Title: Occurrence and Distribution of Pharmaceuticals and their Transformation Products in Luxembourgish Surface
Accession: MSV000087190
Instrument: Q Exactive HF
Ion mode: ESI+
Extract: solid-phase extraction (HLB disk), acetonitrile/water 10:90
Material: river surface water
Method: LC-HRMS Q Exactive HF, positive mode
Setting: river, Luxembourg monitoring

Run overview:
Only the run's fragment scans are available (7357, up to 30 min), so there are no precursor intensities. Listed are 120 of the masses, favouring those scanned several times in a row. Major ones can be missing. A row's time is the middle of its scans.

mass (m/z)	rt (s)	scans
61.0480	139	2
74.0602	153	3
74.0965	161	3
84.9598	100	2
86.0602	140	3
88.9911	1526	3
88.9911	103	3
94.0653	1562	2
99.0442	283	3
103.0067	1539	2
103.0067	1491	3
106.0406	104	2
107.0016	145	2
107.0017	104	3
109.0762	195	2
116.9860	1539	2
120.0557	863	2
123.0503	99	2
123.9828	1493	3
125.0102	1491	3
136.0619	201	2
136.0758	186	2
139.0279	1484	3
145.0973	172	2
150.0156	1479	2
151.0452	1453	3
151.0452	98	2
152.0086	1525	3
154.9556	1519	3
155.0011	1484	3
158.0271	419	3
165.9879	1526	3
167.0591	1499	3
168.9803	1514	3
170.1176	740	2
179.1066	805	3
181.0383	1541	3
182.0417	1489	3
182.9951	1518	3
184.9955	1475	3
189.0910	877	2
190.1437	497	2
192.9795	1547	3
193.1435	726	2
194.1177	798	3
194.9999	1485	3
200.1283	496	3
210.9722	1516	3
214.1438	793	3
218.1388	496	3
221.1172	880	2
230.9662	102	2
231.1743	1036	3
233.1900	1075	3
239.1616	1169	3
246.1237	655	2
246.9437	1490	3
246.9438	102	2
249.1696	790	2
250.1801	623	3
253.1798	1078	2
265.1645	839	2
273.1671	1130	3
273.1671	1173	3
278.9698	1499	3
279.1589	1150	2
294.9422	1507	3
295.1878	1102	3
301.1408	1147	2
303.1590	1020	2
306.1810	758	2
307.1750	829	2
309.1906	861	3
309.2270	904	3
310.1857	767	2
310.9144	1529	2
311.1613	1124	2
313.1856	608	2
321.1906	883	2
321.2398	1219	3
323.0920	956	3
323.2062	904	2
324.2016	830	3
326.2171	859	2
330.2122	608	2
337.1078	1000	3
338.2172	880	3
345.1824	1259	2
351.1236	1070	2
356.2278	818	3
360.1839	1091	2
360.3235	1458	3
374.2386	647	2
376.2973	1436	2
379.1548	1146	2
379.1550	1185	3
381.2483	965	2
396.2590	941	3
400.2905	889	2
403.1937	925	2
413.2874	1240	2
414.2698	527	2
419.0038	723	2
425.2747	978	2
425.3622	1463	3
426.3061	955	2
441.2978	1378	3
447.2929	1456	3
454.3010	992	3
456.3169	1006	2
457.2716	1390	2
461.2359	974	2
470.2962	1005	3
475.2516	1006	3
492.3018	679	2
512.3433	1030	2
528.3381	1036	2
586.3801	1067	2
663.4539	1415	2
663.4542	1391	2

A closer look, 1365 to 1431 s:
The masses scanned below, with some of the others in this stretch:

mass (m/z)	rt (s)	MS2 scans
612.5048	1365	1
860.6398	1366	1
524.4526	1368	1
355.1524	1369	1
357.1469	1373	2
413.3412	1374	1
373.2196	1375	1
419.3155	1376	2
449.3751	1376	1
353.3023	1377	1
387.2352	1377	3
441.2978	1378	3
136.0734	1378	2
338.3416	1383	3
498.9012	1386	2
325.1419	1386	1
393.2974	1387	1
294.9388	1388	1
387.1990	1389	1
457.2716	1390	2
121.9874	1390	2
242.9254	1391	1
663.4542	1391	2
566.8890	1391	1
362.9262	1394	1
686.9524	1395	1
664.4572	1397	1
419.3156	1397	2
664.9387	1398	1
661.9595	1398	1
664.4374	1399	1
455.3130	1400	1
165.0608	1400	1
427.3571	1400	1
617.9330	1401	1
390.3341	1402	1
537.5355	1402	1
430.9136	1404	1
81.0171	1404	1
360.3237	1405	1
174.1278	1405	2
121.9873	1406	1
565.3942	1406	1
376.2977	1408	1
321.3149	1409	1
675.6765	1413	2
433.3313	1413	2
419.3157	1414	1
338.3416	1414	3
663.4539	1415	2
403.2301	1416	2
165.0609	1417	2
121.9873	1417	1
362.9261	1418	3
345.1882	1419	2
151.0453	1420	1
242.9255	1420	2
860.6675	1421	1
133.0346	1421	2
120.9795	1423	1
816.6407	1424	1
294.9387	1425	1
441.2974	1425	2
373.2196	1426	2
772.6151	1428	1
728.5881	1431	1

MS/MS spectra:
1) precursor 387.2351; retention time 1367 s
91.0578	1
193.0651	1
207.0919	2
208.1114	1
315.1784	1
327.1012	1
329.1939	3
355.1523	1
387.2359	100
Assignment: Tentative composition C18H36NaO7+.

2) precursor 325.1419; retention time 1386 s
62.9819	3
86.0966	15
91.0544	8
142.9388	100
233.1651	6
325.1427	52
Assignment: Fragments with one fitting formula: 91.0544 C7H7+, 86.0966 C5H12N+.

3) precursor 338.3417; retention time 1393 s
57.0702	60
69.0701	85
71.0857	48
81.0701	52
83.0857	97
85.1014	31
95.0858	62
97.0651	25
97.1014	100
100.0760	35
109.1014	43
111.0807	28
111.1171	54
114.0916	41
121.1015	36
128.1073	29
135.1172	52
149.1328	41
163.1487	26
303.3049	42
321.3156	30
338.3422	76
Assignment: C22H44NO+; most likely C22H43NO as [M+H]+. No structure assigned. Confidence 0.95. Likely class: Fatty Acyls.
Peaks: m/z 57.0702 C4H9+; m/z 69.0701 C5H9+; m/z 71.0857 C5H11+; m/z 81.0701 C6H9+; m/z 83.0857 C6H11+; m/z 85.1014 C6H13+; m/z 95.0858 C7H11+; m/z 97.0651 C6H9O+; m/z 97.1014 C7H13+; m/z 100.0760 C5H10NO+; m/z 109.1014 C8H13+; m/z 111.0807 C7H11O+; m/z 111.1171 C8H15+; m/z 114.0916 C6H12NO+; m/z 121.1015 C9H13+; m/z 128.1073 C7H14NO+; m/z 135.1172 C10H15+; m/z 149.1328 C11H17+; m/z 163.1487 C12H19+; m/z 303.3049 C22H39+ (loss of H2O + NH3); m/z 321.3156 C22H41O+ (loss of NH3); m/z 338.3422 precursor

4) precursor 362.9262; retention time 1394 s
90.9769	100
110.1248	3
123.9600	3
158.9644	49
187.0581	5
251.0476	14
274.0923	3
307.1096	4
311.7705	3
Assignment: Reads as salt cluster ion. Confidence 0.94.

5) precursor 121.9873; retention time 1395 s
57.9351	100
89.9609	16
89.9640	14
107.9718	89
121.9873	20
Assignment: Reads as inorganic or metal-containing ion. Confidence 0.80.

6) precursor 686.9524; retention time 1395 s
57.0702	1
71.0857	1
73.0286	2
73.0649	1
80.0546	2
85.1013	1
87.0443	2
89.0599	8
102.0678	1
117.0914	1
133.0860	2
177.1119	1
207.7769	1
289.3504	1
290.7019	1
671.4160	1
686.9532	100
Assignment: Fragments with one fitting formula: 133.0860 C6H13O3+, 117.0914 C6H13O2+, 89.0599 C4H9O2+, 87.0443 C4H7O2+, 85.1013 C6H13+, 73.0649 C4H9O+, 73.0286 C3H5O2+, 71.0857 C5H11+, 57.0702 C4H9+. Possible markers: 133.0860 (polyethylene glycol unit), 89.0599 (polyethylene glycol unit).

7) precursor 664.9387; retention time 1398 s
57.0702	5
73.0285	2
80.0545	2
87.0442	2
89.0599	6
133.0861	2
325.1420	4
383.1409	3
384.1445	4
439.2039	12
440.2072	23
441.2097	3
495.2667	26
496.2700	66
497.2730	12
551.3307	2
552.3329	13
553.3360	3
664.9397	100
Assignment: Fragments with one fitting formula: 89.0599 C4H9O2+, 57.0702 C4H9+.

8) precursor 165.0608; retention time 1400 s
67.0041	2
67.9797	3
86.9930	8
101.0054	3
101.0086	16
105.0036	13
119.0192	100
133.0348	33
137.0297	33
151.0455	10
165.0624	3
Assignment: Probably not a sample metabolite as such: magnesium adduct ion, MgC4H13O5+. Confidence 0.94.

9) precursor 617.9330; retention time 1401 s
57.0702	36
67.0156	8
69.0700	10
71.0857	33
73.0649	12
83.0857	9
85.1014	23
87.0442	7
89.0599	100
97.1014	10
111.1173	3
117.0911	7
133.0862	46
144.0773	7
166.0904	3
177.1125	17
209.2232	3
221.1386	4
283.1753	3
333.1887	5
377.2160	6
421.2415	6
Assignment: Fragments with one fitting formula: 133.0862 C6H13O3+, 117.0911 C6H13O2+, 97.1014 C7H13+, 89.0599 C4H9O2+, 87.0442 C4H7O2+, 85.1014 C6H13+, 83.0857 C6H11+, 73.0649 C4H9O+, 71.0857 C5H11+, 69.0700 C5H9+, 57.0702 C4H9+. Possible markers: 133.0862 (polyethylene glycol unit), 89.0599 (polyethylene glycol unit).

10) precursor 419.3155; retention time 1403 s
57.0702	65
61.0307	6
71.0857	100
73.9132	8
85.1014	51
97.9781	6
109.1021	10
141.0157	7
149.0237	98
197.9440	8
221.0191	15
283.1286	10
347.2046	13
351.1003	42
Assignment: Ranked ion formulas (unconfirmed): C26H43O4+, score 0.80. Top candidate: [M+H]+ of C26H42O4. If C26H43O4+: peaks explained: 149.0237 C8H5O3+, 109.1021 C8H13+, 85.1014 C6H13+, 71.0857 C5H11+, 57.0702 C4H9+.

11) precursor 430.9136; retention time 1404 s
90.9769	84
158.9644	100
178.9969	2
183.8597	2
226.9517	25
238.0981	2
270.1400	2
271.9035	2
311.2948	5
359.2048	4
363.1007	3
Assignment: Reads as salt cluster ion. Confidence 0.84.

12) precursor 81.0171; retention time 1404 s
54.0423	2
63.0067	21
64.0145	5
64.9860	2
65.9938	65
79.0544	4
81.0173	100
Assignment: Precursor loses H2O to 63.0067.

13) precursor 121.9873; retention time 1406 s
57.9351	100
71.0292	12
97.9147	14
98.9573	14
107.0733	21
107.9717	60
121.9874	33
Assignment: Reads as inorganic or metal-containing ion. Confidence 0.80.

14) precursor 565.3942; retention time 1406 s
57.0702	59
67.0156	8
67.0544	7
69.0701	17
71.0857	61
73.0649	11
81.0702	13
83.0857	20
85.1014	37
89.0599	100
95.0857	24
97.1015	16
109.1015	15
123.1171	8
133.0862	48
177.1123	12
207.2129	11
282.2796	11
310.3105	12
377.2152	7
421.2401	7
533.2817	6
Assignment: Ranked ion formulas (unconfirmed): C30H53N4O6+, score 0.12. Fragments with one fitting formula: 133.0862 C6H13O3+, 123.1171 C9H15+, 109.1015 C8H13+, 97.1015 C7H13+, 95.0857 C7H11+, 89.0599 C4H9O2+, 85.1014 C6H13+, 83.0857 C6H11+, 81.0702 C6H9+, 73.0649 C4H9O+, 71.0857 C5H11+, 69.0701 C5H9+, 67.0544 C5H7+, 57.0702 C4H9+. Possible markers: 133.0862 (polyethylene glycol unit), 89.0599 (polyethylene glycol unit).

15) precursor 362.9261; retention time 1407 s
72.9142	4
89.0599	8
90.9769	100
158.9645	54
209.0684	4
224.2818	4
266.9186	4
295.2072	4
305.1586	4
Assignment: Reads as salt cluster ion. Confidence 0.94.

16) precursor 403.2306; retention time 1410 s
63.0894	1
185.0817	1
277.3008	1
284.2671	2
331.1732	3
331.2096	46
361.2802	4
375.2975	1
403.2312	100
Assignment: Tentative composition C18H36NaO8+. Confidence 0.78. Likely class: Carboxylic acids and derivatives.
Peaks: m/z 331.1732 C14H28NaO7+ (loss of C4H8O); m/z 331.2096 C15H32NaO6+ (loss of C3H4O2); m/z 403.2312 precursor

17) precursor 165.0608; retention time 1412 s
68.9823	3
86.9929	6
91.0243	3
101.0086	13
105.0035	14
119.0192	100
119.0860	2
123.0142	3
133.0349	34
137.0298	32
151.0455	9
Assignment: Probably not a sample metabolite as such: magnesium adduct ion, MgC4H13O5+. Confidence 0.94.

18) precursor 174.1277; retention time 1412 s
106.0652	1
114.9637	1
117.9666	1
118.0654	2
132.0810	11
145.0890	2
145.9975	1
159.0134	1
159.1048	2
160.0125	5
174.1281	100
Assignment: [M+H]+ of C12H15N; best candidate, uncertain: 2,2,4-Trimethyl-1,2-dihydroquinoline, CC1=CC(C)(C)Nc2ccccc21. Confidence 0.67.
Peaks: m/z 106.0652 C7H8N+ (loss of C5H8); m/z 118.0654 C8H8N+ (loss of C4H8); m/z 132.0810 C9H10N+ (loss of C3H6); m/z 145.0890 C10H11N+•; m/z 159.1048 C11H13N+•; m/z 174.1281 precursor
Candidates for C12H15N [M+H]+, with the chance of each: 2,2,4-Trimethyl-1,2-dihydroquinoline, CC1=CC(C)(C)Nc2ccccc21, p=0.67; none of these, p=0.33

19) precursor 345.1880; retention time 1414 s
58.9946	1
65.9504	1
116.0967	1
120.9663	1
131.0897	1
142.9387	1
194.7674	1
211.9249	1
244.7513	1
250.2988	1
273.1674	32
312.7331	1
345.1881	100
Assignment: C15H30NaO7+; most likely C15H30O7 as [M+Na]+. No structure assigned. This scan alone may not settle the call. Confidence 0.91.
Peaks: m/z 273.1674 C12H26NaO5+ (loss of C3H4O2); m/z 345.1881 precursor
Candidates for C15H30O7 [M+Na]+, with the chance of each: CCCCOCCOCCOCCOCCOCCC(=O)O, p=0.45; CC(O)COC(C)COC(C)COC(C)COCCC(=O)O, p=0.03; none of these, p=0.52

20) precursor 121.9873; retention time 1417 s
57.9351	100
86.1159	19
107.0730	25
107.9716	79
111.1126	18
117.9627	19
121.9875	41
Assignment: Reads as inorganic or metal-containing ion. Confidence 0.80.

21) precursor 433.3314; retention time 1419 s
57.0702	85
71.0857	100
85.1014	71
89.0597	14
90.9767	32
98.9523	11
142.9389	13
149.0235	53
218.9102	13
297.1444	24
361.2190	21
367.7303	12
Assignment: Tentatively CCCCCCCCCCOC(=O)c1ccccc1C(=O)OCCC(C)CC(C)(C)C or a related isomer (C27H44O4, [M+H]+). Confidence 0.52. Likely class: Benzene and substituted derivatives.
Peaks: m/z 57.0702 C4H9+; m/z 71.0857 C5H11+; m/z 85.1014 C6H13+; m/z 149.0235 C8H5O3+

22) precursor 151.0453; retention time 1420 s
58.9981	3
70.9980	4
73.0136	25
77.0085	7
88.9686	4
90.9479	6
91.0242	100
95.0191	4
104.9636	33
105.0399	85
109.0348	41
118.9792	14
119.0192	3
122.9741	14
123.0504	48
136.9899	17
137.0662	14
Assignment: Precursor loses CO to 123.0504, C2H2O to 109.0348, CH2O2 to 105.0399, C2H4O2 to 91.0242.

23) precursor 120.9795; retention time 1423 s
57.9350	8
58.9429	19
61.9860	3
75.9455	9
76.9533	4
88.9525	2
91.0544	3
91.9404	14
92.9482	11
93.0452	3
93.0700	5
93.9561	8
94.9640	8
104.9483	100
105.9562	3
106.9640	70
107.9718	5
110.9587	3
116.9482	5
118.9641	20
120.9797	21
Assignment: Reads as inorganic or metal-containing ion. Confidence 0.80.

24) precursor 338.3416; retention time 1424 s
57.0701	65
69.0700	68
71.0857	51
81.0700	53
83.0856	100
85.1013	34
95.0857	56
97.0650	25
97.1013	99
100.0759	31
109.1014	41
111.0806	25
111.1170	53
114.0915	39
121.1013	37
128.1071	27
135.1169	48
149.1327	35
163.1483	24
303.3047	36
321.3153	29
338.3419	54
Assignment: C22H44NO+; most likely C22H43NO as [M+H]+. No structure assigned. Confidence 0.95. Likely class: Fatty Acyls.
Peaks: m/z 57.0701 C4H9+; m/z 69.0700 C5H9+; m/z 71.0857 C5H11+; m/z 81.0700 C6H9+; m/z 83.0856 C6H11+; m/z 85.1013 C6H13+; m/z 95.0857 C7H11+; m/z 97.0650 C6H9O+; m/z 97.1013 C7H13+; m/z 100.0759 C5H10NO+; m/z 109.1014 C8H13+; m/z 111.0806 C7H11O+; m/z 111.1170 C8H15+; m/z 114.0915 C6H12NO+; m/z 121.1013 C9H13+; m/z 128.1071 C7H14NO+; m/z 135.1169 C10H15+; m/z 149.1327 C11H17+; m/z 163.1483 C12H19+; m/z 303.3047 C22H39+ (loss of H2O + NH3); m/z 321.3153 C22H41O+ (loss of NH3); m/z 338.3419 precursor

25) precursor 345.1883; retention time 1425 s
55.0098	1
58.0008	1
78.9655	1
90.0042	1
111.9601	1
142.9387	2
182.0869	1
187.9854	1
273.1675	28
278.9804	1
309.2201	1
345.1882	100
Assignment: C15H30NaO7+; most likely C15H30O7 as [M+Na]+. No structure assigned. This scan alone may not settle the call. Confidence 0.90.
Peaks: m/z 273.1675 C12H26NaO5+ (loss of C3H4O2); m/z 345.1882 precursor
Candidates for C15H30O7 [M+Na]+, with the chance of each: CCCCOCCOCCOCCOCCOCCC(=O)O, p=0.44; CC(O)COC(C)COC(C)COC(C)COCCC(=O)O, p=0.03; none of these, p=0.53

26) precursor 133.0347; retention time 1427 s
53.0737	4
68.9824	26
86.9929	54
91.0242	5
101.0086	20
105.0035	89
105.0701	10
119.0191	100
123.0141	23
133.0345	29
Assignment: Probably not a sample metabolite as such: magnesium adduct ion, MgC3H9O4+. Confidence 0.97.

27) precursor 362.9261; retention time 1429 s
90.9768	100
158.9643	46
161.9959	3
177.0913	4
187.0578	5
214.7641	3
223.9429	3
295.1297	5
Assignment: Reads as salt cluster ion. Confidence 0.80.

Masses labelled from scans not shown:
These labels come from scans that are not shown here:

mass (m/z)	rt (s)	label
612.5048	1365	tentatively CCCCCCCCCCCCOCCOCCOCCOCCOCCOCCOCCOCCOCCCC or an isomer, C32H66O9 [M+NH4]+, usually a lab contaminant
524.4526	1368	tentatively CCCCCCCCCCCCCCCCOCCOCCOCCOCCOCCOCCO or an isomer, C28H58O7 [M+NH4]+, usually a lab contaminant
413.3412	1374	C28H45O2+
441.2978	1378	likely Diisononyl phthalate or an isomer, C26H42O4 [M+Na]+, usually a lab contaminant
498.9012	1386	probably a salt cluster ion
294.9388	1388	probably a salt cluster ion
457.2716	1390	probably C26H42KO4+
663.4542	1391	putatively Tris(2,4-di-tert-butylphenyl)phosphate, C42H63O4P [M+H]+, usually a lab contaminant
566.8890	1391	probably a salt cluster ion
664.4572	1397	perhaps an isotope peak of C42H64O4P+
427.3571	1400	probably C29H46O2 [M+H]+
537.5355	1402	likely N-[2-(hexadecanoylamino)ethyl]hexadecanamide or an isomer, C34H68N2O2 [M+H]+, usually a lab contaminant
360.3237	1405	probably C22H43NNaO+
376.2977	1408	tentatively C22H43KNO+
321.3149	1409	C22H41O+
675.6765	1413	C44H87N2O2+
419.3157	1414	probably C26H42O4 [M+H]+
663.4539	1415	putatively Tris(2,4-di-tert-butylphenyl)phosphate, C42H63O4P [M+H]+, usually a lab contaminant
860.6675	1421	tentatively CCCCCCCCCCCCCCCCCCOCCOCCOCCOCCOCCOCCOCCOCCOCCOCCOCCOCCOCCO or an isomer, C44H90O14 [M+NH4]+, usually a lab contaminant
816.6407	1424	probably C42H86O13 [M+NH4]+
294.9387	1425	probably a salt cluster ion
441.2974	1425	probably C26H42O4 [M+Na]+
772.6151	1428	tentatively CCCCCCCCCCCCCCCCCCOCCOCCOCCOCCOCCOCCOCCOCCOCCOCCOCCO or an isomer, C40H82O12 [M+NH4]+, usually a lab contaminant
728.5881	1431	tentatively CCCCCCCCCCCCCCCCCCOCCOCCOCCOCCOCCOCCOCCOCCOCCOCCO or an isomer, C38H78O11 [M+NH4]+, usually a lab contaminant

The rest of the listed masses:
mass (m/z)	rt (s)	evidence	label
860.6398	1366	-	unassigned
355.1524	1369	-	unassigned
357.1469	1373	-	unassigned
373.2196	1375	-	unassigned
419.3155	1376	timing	probably [M+H]+ of the molecule that gives 441.2978 (likely Diisononyl phthalate or an isomer), usually a lab contaminant
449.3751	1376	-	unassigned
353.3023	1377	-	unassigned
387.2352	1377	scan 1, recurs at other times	tentatively C18H36NaO7+ (perhaps background, or a peak's tail)
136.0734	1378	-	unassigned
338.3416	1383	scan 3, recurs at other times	probably C22H43NO [M+H]+ (perhaps background, or a peak's tail)
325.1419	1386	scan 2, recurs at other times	unassigned (perhaps background, or a peak's tail)
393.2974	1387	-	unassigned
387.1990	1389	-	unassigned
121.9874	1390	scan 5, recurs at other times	probably an inorganic or metal-containing ion (perhaps background, or a peak's tail)
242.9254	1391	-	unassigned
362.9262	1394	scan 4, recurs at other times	probably a salt cluster ion (perhaps background, or a peak's tail)
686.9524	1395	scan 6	unassigned
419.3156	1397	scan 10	unassigned
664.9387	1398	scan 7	unassigned
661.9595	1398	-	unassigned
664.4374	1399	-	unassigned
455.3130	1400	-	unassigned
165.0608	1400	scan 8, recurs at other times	probably a magnesium adduct ion (perhaps background, or a peak's tail)
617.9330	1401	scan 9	unassigned
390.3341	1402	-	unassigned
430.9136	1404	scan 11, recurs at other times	probably a salt cluster ion (perhaps background, or a peak's tail)
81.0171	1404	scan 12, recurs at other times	unassigned (perhaps background, or a peak's tail)
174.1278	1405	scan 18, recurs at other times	tentatively 2,2,4-Trimethyl-1,2-dihydroquinoline, C12H15N [M+H]+, usually a lab contaminant (perhaps background, or a peak's tail)
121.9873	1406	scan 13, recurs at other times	probably an inorganic or metal-containing ion (perhaps background, or a peak's tail)
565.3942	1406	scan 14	unassigned
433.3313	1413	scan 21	tentatively CCCCCCCCCCOC(=O)c1ccccc1C(=O)OCCC(C)CC(C)(C)C or an isomer, C27H44O4 [M+H]+, usually a lab contaminant
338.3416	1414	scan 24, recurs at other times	probably C22H43NO [M+H]+ (perhaps background, or a peak's tail)
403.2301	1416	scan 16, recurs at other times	tentatively C18H36NaO8+ (perhaps background, or a peak's tail)
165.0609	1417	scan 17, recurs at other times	probably a magnesium adduct ion (perhaps background, or a peak's tail)
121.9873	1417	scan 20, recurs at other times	probably an inorganic or metal-containing ion (perhaps background, or a peak's tail)
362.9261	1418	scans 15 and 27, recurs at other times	probably a salt cluster ion (perhaps background, or a peak's tail)
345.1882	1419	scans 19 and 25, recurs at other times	probably C15H30O7 [M+Na]+ (perhaps background, or a peak's tail)
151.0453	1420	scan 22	unassigned
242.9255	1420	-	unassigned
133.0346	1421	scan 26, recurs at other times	probably a magnesium adduct ion (perhaps background, or a peak's tail)
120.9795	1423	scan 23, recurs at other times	probably an inorganic or metal-containing ion (perhaps background, or a peak's tail)
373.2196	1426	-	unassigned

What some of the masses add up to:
- At 1378 s, 2 masses probably come from one molecule, likely Diisononyl phthalate or an isomer (C26H42O4), usually a lab contaminant: 441.2978 [M+Na]+ and 419.3155 [M+H]+.